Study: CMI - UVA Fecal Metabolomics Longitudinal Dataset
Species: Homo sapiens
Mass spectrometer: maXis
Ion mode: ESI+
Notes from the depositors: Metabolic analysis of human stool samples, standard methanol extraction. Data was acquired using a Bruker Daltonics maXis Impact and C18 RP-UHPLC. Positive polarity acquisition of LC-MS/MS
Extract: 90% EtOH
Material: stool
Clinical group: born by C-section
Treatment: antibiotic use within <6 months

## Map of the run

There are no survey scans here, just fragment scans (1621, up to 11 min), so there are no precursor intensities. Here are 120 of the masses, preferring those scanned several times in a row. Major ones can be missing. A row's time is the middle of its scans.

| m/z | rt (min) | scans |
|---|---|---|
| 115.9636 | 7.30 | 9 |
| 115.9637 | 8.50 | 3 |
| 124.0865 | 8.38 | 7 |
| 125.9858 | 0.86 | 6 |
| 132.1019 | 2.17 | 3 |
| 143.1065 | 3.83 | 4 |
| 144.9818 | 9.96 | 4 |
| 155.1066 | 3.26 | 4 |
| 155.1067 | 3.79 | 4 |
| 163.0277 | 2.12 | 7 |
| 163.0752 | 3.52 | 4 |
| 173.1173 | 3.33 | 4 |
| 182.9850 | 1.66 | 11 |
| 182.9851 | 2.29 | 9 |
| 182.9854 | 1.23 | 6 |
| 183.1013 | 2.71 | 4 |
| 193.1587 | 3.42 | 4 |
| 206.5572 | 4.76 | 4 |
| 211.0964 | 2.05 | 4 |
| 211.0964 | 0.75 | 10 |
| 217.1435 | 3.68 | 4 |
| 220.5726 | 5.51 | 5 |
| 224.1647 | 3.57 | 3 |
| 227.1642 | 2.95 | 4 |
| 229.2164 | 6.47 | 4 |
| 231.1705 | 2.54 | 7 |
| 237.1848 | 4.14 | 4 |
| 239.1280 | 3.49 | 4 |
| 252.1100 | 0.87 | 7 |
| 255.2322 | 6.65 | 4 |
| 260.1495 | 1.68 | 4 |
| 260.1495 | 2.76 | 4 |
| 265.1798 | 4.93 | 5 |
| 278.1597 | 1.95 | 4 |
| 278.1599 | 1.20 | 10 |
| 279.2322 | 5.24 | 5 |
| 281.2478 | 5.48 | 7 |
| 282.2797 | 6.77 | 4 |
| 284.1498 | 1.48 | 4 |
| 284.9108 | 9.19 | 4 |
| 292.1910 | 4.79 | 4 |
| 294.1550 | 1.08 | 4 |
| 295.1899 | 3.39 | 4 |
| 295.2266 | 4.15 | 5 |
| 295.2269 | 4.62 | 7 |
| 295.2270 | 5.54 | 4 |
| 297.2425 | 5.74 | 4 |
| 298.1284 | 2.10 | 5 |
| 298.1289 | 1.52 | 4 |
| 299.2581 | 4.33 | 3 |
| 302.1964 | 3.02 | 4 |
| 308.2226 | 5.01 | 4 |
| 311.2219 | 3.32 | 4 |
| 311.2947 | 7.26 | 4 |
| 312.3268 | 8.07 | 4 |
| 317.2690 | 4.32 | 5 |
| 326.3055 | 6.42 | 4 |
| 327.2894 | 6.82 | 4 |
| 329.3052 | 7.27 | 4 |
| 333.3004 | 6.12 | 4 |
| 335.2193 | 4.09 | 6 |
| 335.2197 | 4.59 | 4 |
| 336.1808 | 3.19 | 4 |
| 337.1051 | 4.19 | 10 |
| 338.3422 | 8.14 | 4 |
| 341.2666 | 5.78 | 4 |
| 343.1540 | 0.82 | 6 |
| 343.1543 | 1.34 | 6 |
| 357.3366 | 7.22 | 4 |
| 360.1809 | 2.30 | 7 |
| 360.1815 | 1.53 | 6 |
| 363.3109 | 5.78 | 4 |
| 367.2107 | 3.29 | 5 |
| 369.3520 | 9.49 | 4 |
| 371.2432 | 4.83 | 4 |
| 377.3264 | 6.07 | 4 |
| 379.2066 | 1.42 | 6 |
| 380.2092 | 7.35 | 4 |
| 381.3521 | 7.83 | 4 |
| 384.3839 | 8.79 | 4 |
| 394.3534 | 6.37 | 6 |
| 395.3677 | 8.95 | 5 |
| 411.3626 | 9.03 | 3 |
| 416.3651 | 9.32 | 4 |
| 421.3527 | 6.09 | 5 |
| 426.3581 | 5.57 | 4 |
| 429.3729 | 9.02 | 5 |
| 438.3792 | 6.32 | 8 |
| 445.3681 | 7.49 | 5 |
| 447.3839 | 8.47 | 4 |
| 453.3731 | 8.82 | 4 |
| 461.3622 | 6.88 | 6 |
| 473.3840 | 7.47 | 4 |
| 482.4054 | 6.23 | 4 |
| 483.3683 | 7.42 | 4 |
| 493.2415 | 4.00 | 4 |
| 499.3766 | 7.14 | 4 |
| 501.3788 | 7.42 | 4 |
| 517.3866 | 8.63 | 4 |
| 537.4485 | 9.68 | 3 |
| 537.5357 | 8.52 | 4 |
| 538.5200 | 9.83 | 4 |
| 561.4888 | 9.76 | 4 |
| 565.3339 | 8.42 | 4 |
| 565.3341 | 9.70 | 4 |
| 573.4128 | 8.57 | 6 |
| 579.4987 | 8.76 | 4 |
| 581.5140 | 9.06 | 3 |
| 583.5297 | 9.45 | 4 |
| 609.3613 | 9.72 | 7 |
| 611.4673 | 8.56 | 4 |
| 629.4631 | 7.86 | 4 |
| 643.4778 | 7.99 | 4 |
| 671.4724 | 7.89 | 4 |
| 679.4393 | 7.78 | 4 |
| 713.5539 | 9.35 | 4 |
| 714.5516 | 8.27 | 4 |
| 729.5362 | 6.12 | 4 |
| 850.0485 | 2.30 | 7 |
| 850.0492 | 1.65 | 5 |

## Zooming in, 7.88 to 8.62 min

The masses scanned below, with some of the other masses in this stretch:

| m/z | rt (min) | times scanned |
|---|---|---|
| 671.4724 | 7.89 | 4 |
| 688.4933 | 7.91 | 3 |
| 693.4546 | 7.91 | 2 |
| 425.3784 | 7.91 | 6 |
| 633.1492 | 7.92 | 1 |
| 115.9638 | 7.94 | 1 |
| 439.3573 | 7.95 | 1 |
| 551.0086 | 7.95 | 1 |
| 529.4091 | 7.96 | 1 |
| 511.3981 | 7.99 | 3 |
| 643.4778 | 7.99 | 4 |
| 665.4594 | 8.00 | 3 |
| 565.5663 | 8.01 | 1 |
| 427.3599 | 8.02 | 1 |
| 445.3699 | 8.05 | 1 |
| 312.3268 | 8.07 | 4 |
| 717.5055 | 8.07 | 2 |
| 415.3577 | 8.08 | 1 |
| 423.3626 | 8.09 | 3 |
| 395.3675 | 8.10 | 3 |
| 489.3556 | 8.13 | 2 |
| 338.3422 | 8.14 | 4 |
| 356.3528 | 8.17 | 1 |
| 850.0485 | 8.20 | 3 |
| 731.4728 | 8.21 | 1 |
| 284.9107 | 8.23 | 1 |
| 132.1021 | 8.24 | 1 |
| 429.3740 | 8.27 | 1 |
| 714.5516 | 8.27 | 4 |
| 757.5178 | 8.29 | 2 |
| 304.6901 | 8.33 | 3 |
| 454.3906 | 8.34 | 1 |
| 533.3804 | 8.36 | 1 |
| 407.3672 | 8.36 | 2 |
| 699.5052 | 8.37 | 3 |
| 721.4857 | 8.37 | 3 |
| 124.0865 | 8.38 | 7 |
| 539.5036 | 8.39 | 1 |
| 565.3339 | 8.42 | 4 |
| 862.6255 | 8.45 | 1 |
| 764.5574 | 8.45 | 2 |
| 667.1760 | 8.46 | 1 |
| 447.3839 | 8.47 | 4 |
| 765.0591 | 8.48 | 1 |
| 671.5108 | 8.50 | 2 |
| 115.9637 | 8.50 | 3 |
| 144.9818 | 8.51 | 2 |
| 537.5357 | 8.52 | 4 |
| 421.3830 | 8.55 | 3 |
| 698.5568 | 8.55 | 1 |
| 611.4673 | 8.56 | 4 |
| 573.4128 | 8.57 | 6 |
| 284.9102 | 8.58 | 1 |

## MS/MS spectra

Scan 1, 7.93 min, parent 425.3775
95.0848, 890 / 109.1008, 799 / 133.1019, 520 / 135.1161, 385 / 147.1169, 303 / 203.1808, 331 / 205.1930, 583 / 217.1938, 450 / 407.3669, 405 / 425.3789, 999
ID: Peaks explained: 133.1019 C10H13+, 109.1008 C8H13+, 95.0848 C7H11+. Composition C30H49O+; not identified further. (p = 1.00) Likely class: Prenol lipids.

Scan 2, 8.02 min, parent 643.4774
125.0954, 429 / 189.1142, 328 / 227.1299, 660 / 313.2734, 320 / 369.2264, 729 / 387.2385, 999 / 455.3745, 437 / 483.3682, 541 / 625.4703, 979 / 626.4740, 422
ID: Assigned product ions: 483.3682 C28H51O6+, 369.2264 C20H33O6+, 313.2734 C19H37O3+, 125.0954 C8H13O+. Composition C36H67O9+; not identified further.

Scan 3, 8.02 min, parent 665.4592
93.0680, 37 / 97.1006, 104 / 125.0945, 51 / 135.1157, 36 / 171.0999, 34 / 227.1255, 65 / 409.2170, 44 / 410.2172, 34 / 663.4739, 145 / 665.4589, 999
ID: Composition C36H66NaO9+; not identified further. Another ion of the same compound would help confirm this.

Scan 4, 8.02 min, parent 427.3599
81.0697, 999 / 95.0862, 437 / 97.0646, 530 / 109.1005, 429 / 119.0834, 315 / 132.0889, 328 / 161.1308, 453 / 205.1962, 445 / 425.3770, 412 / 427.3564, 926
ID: By mass alone: 109.1005 C8H13+, 97.0646 C6H9O+, 81.0697 C6H9+. No confident formula. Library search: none.

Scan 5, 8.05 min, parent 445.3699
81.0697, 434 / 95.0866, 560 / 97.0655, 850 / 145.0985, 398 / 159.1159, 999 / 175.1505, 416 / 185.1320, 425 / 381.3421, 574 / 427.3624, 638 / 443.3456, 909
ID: By mass alone: 81.0697 C6H9+. No confident formula. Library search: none.

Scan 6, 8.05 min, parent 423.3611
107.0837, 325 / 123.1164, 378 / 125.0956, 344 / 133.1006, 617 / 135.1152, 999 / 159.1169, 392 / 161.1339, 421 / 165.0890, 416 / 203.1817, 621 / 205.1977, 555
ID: By mass alone: 159.1169 C12H15+, 133.1006 C10H13+, 125.0956 C8H13O+, 123.1164 C9H15+. No confident formula. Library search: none.

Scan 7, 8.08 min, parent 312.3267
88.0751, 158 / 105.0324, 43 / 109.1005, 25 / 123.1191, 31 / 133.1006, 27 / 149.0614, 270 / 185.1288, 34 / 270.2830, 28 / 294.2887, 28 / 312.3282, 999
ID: By mass alone: 109.1005 C8H13+, 88.0751 C4H10NO+. No confident formula. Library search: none.

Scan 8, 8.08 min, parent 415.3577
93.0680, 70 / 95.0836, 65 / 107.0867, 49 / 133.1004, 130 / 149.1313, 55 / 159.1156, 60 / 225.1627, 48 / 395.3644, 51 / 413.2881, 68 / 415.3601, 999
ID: By mass alone: 133.1004 C10H13+. No confident formula. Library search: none.

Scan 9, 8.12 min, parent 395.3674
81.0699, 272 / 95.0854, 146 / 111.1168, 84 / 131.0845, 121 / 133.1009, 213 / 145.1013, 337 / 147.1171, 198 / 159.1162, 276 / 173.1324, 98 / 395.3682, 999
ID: Assigned product ions: 159.1162 C12H15+, 147.1171 C11H15+, 145.1013 C11H13+, 133.1009 C10H13+, 95.0854 C7H11+, 81.0699 C6H9+. Best ion formula, uncertain: C29H47+. (p = 0.88). Likely class: Steroids and steroid derivatives.
Possible structures (probability):
Ikshusterol, CCC(CCC(C)C1CCC2C3C(O)C=C4CC(O)CCC4(C)C3CCC12C)C(C)C as [M+H-2H2O]+ (19%)
Stigmast-4-ene-3,6-diol, CCC(CCC(C)C1CCC2C3CC(O)C4=CC(O)CCC4(C)C3CCC12C)C(C)C as [M+H-2H2O]+ (4%)
CCC(CCC(C)C1CCC2C3C=CC4=CC=CCC4(C)C3CCC12C)C(C)C as [M+H]+ (4%)
none of these (73%)

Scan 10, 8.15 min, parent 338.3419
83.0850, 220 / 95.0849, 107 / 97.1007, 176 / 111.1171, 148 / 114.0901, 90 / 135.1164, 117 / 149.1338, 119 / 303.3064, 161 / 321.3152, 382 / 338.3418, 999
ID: Neutral losses: NH3 to 321.3152. Assigned product ions: 321.3152 C22H41O+, 111.1171 C8H15+, 97.1007 C7H13+, 83.0850 C6H11+. Tentatively the lipid FA 22:1 amide (C22H43NO, [M+H]+). (p = 0.50)

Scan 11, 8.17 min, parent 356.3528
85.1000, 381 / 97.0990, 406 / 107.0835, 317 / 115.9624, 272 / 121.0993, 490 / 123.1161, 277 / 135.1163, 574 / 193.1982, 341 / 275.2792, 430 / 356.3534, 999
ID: Fragments: 135.1163 C10H15+, 123.1161 C9H15+. Best ion formula, uncertain: C22H46NO2+. Much of the strong signal is not assigned to this ion.

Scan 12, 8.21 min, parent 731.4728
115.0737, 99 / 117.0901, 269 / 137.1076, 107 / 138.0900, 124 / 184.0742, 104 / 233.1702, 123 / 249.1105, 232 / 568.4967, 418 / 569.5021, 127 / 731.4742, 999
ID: By mass alone: 137.1076 C8H13N2+. No confident formula. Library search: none.

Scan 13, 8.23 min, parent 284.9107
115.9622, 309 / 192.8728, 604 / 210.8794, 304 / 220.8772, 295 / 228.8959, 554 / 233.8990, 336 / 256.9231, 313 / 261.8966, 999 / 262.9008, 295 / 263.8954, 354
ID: Likely inorganic or metal-containing ion. (p = 0.65)

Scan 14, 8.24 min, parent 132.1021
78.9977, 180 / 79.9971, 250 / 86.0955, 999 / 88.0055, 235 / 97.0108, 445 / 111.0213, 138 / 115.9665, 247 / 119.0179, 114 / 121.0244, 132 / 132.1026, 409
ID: Neutral losses: CH2O2 to 86.0955. Tentatively Leucine, CC(C)CC(N)C(=O)O or a related isomer (C6H13NO2, [M+H]+). Much of the strong signal is not assigned to this ion.

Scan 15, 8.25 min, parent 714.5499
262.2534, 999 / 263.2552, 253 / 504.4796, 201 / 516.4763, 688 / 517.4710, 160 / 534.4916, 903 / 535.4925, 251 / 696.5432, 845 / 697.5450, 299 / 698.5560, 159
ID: Best ion formula, uncertain: C40H76NO9+. This scan alone may not settle the call.

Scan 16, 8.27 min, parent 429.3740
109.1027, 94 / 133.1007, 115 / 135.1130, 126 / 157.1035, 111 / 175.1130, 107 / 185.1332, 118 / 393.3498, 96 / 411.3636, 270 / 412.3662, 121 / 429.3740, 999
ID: Neutral losses: H2O to 411.3636. Peaks explained: 393.3498 C29H45+, 133.1007 C10H13+. Best ion formula, uncertain: C29H49O2+.

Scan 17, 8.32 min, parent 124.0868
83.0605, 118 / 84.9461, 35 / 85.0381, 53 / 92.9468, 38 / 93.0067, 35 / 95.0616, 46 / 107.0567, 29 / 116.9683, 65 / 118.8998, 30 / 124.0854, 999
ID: Best ion formula, uncertain: C6H10N3+.

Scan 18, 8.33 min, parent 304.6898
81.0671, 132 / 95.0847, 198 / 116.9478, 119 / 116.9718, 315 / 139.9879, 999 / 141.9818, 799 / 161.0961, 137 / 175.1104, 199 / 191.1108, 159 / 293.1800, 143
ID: No confident formula. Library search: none.

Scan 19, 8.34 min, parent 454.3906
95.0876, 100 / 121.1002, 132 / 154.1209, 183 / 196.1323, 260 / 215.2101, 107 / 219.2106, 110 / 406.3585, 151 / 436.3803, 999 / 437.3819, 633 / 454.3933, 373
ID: No confident formula. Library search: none.

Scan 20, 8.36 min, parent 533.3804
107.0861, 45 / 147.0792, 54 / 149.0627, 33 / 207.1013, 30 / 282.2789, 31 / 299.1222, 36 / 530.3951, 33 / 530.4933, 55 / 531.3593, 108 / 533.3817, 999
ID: No confident formula. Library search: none.

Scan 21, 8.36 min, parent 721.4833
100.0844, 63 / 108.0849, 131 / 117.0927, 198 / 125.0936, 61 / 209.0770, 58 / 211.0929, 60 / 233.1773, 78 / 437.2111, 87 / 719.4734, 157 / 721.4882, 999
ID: No confident formula. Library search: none.

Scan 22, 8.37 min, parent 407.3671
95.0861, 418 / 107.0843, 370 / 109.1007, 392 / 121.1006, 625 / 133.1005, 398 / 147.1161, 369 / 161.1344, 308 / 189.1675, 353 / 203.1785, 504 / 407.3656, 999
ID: Assigned product ions: 203.1785 C15H23+, 121.1006 C9H13+. Composition C30H47+; not identified further.

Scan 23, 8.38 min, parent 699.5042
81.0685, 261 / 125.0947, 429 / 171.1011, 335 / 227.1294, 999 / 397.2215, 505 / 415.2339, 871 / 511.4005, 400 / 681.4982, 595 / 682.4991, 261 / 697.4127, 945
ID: By mass alone: 171.1011 C9H15O3+. No confident formula. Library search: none.

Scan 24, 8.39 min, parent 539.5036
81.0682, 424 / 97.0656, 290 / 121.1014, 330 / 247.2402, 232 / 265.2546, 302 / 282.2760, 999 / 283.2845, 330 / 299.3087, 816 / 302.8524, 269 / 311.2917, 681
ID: Best ion formula, uncertain: C34H67O4+. This scan alone may not settle the call. Much of the strong signal is not assigned to this ion.

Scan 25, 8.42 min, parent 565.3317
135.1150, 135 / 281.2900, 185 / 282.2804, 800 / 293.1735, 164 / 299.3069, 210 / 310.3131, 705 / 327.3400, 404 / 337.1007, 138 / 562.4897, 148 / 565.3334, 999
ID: Best ion formula, uncertain: C38H45O4+. Much of the strong signal is not assigned to this ion.

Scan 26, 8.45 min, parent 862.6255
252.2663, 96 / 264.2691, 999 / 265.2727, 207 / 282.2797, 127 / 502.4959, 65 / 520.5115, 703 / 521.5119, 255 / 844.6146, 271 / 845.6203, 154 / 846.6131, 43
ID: Neutral losses: H2O to 844.6146. Tentatively the lipid Hex2Cer 34:1;O2 (C46H87NO13, [M+H]+). This scan alone may not settle the call. (p = 0.58)

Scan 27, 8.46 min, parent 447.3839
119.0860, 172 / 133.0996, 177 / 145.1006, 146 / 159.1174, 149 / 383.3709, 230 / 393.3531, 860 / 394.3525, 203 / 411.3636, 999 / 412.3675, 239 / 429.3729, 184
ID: Neutral losses: H2O to 429.3729. Best ion formula, uncertain: C29H51O3+. This scan alone may not settle the call.

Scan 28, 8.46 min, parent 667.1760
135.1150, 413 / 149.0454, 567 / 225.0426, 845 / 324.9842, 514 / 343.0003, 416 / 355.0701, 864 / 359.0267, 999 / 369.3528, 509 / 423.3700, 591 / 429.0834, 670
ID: Likely siloxane background ion. This scan alone may not settle the call. (p = 0.93)

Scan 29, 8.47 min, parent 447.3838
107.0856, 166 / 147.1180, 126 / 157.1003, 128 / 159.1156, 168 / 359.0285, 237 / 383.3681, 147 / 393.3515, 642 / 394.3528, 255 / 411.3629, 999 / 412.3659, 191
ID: Neutral losses: 3 H2O to 393.3515. Assigned ions: 393.3515 C29H45+, 159.1156 C12H15+. Ion C29H51O3+, likely [M+H]+ of C29H50O3; structure open.

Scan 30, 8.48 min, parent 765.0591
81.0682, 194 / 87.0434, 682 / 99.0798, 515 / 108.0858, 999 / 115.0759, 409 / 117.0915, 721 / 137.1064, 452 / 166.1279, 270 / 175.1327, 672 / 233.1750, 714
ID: By mass alone: 99.0798 C6H11O+, 87.0434 C4H7O2+. No confident formula. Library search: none.

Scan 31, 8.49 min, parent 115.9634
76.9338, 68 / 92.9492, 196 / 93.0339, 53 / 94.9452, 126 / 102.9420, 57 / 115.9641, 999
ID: Likely inorganic or metal-containing ion. (p = 0.65)

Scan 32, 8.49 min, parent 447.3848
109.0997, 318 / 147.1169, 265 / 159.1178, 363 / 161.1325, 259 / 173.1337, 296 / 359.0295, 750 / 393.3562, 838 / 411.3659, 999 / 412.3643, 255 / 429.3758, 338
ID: Composition C29H51O3+; not identified further. This scan alone may not settle the call.

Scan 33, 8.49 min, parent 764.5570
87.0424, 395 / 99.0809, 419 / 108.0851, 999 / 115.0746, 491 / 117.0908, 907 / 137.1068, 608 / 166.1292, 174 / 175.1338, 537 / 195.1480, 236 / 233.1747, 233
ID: By mass alone: 137.1068 C8H13N2+, 117.0908 C6H13O2+. No confident formula. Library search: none.

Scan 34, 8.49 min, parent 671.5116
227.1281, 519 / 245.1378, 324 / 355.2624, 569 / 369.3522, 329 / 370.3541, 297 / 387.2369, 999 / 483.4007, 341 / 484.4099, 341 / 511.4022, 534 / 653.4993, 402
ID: Neutral losses: H2O to 653.4993. No confident formula. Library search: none.

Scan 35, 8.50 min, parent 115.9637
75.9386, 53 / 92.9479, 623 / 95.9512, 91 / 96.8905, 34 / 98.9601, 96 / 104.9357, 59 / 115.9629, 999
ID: Likely inorganic or metal-containing ion. (p = 0.80)

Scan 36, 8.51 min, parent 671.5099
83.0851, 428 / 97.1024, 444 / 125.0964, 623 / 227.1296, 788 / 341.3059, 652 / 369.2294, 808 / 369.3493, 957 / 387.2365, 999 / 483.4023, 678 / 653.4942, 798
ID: Tentatively the lipid PE-Cer 33:0;O2 (C35H73N2O6P, [M+Na]+). Another ion of the same compound would help confirm this. (p = 0.61)

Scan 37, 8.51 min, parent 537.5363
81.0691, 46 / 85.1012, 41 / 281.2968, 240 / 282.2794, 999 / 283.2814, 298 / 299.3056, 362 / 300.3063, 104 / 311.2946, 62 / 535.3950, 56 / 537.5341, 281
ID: Peaks explained: 311.2946 C20H39O2+, 299.3056 C18H39N2O+, 282.2794 C18H36NO+, 85.1012 C6H13+, 81.0691 C6H9+. Tentatively N-[2-(hexadecanoylamino)ethyl]hexadecanamide, CCCCCCCCCCCCCCCC(=O)NCCNC(=O)CCCCCCCCCCCCCCC or a related isomer (C34H68N2O2, [M+H]+). (p = 0.64) Likely class: Fatty Acyls.

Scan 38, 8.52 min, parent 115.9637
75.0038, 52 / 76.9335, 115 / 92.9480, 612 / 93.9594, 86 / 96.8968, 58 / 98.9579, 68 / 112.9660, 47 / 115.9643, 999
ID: Likely inorganic or metal-containing ion. This scan alone may not settle the call. (p = 0.78)

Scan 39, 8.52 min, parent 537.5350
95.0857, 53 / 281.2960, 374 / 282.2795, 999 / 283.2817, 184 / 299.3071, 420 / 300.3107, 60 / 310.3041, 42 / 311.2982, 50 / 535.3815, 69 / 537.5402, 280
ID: Tentatively N-[2-(hexadecanoylamino)ethyl]hexadecanamide, CCCCCCCCCCCCCCCC(=O)NCCNC(=O)CCCCCCCCCCCCCCC or a related isomer (C34H68N2O2, [M+H]+). (p = 0.63) Likely class: Fatty Acyls. This scan alone may not settle the call.

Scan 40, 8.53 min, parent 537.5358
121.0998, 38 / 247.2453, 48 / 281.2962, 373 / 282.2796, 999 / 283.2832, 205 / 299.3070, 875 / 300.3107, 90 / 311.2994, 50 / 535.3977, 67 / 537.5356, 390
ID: Composition C34H69N2O2+; not identified further. This scan alone may not settle the call.

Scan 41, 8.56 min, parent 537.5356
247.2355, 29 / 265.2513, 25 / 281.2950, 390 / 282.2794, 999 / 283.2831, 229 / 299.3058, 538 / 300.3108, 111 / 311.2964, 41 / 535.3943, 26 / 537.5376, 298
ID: Fragments: 299.3058 C18H39N2O+, 282.2794 C18H36NO+, 281.2950 C18H37N2+. Tentatively N-[2-(hexadecanoylamino)ethyl]hexadecanamide, CCCCCCCCCCCCCCCC(=O)NCCNC(=O)CCCCCCCCCCCCCCC or a related isomer (C34H68N2O2, [M+H]+). (p = 0.67) Likely class: Fatty Acyls.

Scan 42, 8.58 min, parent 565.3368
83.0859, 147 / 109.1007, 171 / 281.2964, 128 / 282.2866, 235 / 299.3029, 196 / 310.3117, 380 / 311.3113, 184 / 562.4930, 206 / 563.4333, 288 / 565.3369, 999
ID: By mass alone: 109.1007 C8H13+, 83.0859 C6H11+. No confident formula. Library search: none.

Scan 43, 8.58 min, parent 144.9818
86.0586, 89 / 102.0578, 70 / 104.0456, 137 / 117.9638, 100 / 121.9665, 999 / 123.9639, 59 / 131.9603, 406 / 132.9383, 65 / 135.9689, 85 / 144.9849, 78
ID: Likely inorganic or metal-containing ion. (p = 0.80)

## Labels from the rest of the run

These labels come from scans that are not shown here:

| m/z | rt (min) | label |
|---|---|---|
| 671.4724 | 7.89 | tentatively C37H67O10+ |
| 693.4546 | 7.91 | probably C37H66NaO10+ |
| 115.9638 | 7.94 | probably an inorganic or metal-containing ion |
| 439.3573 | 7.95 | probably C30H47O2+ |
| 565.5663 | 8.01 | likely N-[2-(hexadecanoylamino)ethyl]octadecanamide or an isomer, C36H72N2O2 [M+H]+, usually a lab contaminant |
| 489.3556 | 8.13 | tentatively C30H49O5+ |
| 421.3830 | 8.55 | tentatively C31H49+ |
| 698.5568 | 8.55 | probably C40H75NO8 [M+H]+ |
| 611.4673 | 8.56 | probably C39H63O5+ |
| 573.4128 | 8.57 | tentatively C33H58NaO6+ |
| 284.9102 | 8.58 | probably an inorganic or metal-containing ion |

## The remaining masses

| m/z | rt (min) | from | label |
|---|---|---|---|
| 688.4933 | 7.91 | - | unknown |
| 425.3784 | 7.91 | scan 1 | C30H49O+ |
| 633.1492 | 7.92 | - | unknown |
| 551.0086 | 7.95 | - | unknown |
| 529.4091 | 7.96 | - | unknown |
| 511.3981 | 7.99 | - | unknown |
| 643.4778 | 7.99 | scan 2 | probably C36H67O9+ |
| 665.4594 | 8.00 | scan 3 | probably C36H66NaO9+ |
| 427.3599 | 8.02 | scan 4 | unknown |
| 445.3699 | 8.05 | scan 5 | unknown |
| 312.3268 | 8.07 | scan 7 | unknown |
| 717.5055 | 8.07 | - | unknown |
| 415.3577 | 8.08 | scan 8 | unknown |
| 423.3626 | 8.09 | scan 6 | unknown |
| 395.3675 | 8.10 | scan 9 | tentatively C29H47+ |
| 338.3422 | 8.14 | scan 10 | tentatively FA 22:1 amide, C22H43NO [M+H]+, usually a lab contaminant |
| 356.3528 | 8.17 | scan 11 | tentatively C22H46NO2+ (the spectrum may be mixed) |
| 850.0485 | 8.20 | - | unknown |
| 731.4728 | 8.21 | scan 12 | unknown |
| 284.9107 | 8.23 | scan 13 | probably an inorganic or metal-containing ion |
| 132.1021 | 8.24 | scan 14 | tentatively Leucine or an isomer, C6H13NO2 [M+H]+ (the spectrum may be mixed) |
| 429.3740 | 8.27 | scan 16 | tentatively C29H49O2+ |
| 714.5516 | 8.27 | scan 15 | tentatively C40H76NO9+ |
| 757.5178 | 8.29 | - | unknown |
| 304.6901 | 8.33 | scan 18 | unknown |
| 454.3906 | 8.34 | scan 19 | unknown |
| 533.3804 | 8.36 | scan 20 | unknown |
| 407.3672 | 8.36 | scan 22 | probably C30H47+ |
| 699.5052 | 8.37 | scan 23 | unknown |
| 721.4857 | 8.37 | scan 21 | unknown |
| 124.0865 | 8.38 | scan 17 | tentatively C6H10N3+ |
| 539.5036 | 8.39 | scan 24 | tentatively C34H67O4+ (the spectrum may be mixed) |
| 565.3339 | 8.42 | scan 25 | tentatively C38H45O4+ (the spectrum may be mixed) |
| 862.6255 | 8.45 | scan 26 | tentatively Hex2Cer 34:1;O2, C46H87NO13 [M+H]+ |
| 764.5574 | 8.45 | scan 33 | unknown |
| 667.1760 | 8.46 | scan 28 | probably a siloxane background ion |
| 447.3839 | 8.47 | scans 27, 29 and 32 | probably C29H50O3 [M+H]+ |
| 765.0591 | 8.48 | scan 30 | unknown |
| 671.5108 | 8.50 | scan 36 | tentatively PE-Cer 33:0;O2, C35H73N2O6P [M+Na]+ |
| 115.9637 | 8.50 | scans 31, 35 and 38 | probably an inorganic or metal-containing ion |
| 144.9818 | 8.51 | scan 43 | probably an inorganic or metal-containing ion |
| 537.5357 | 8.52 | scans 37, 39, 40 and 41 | tentatively N-[2-(hexadecanoylamino)ethyl]hexadecanamide or an isomer, C34H68N2O2 [M+H]+, usually a lab contaminant |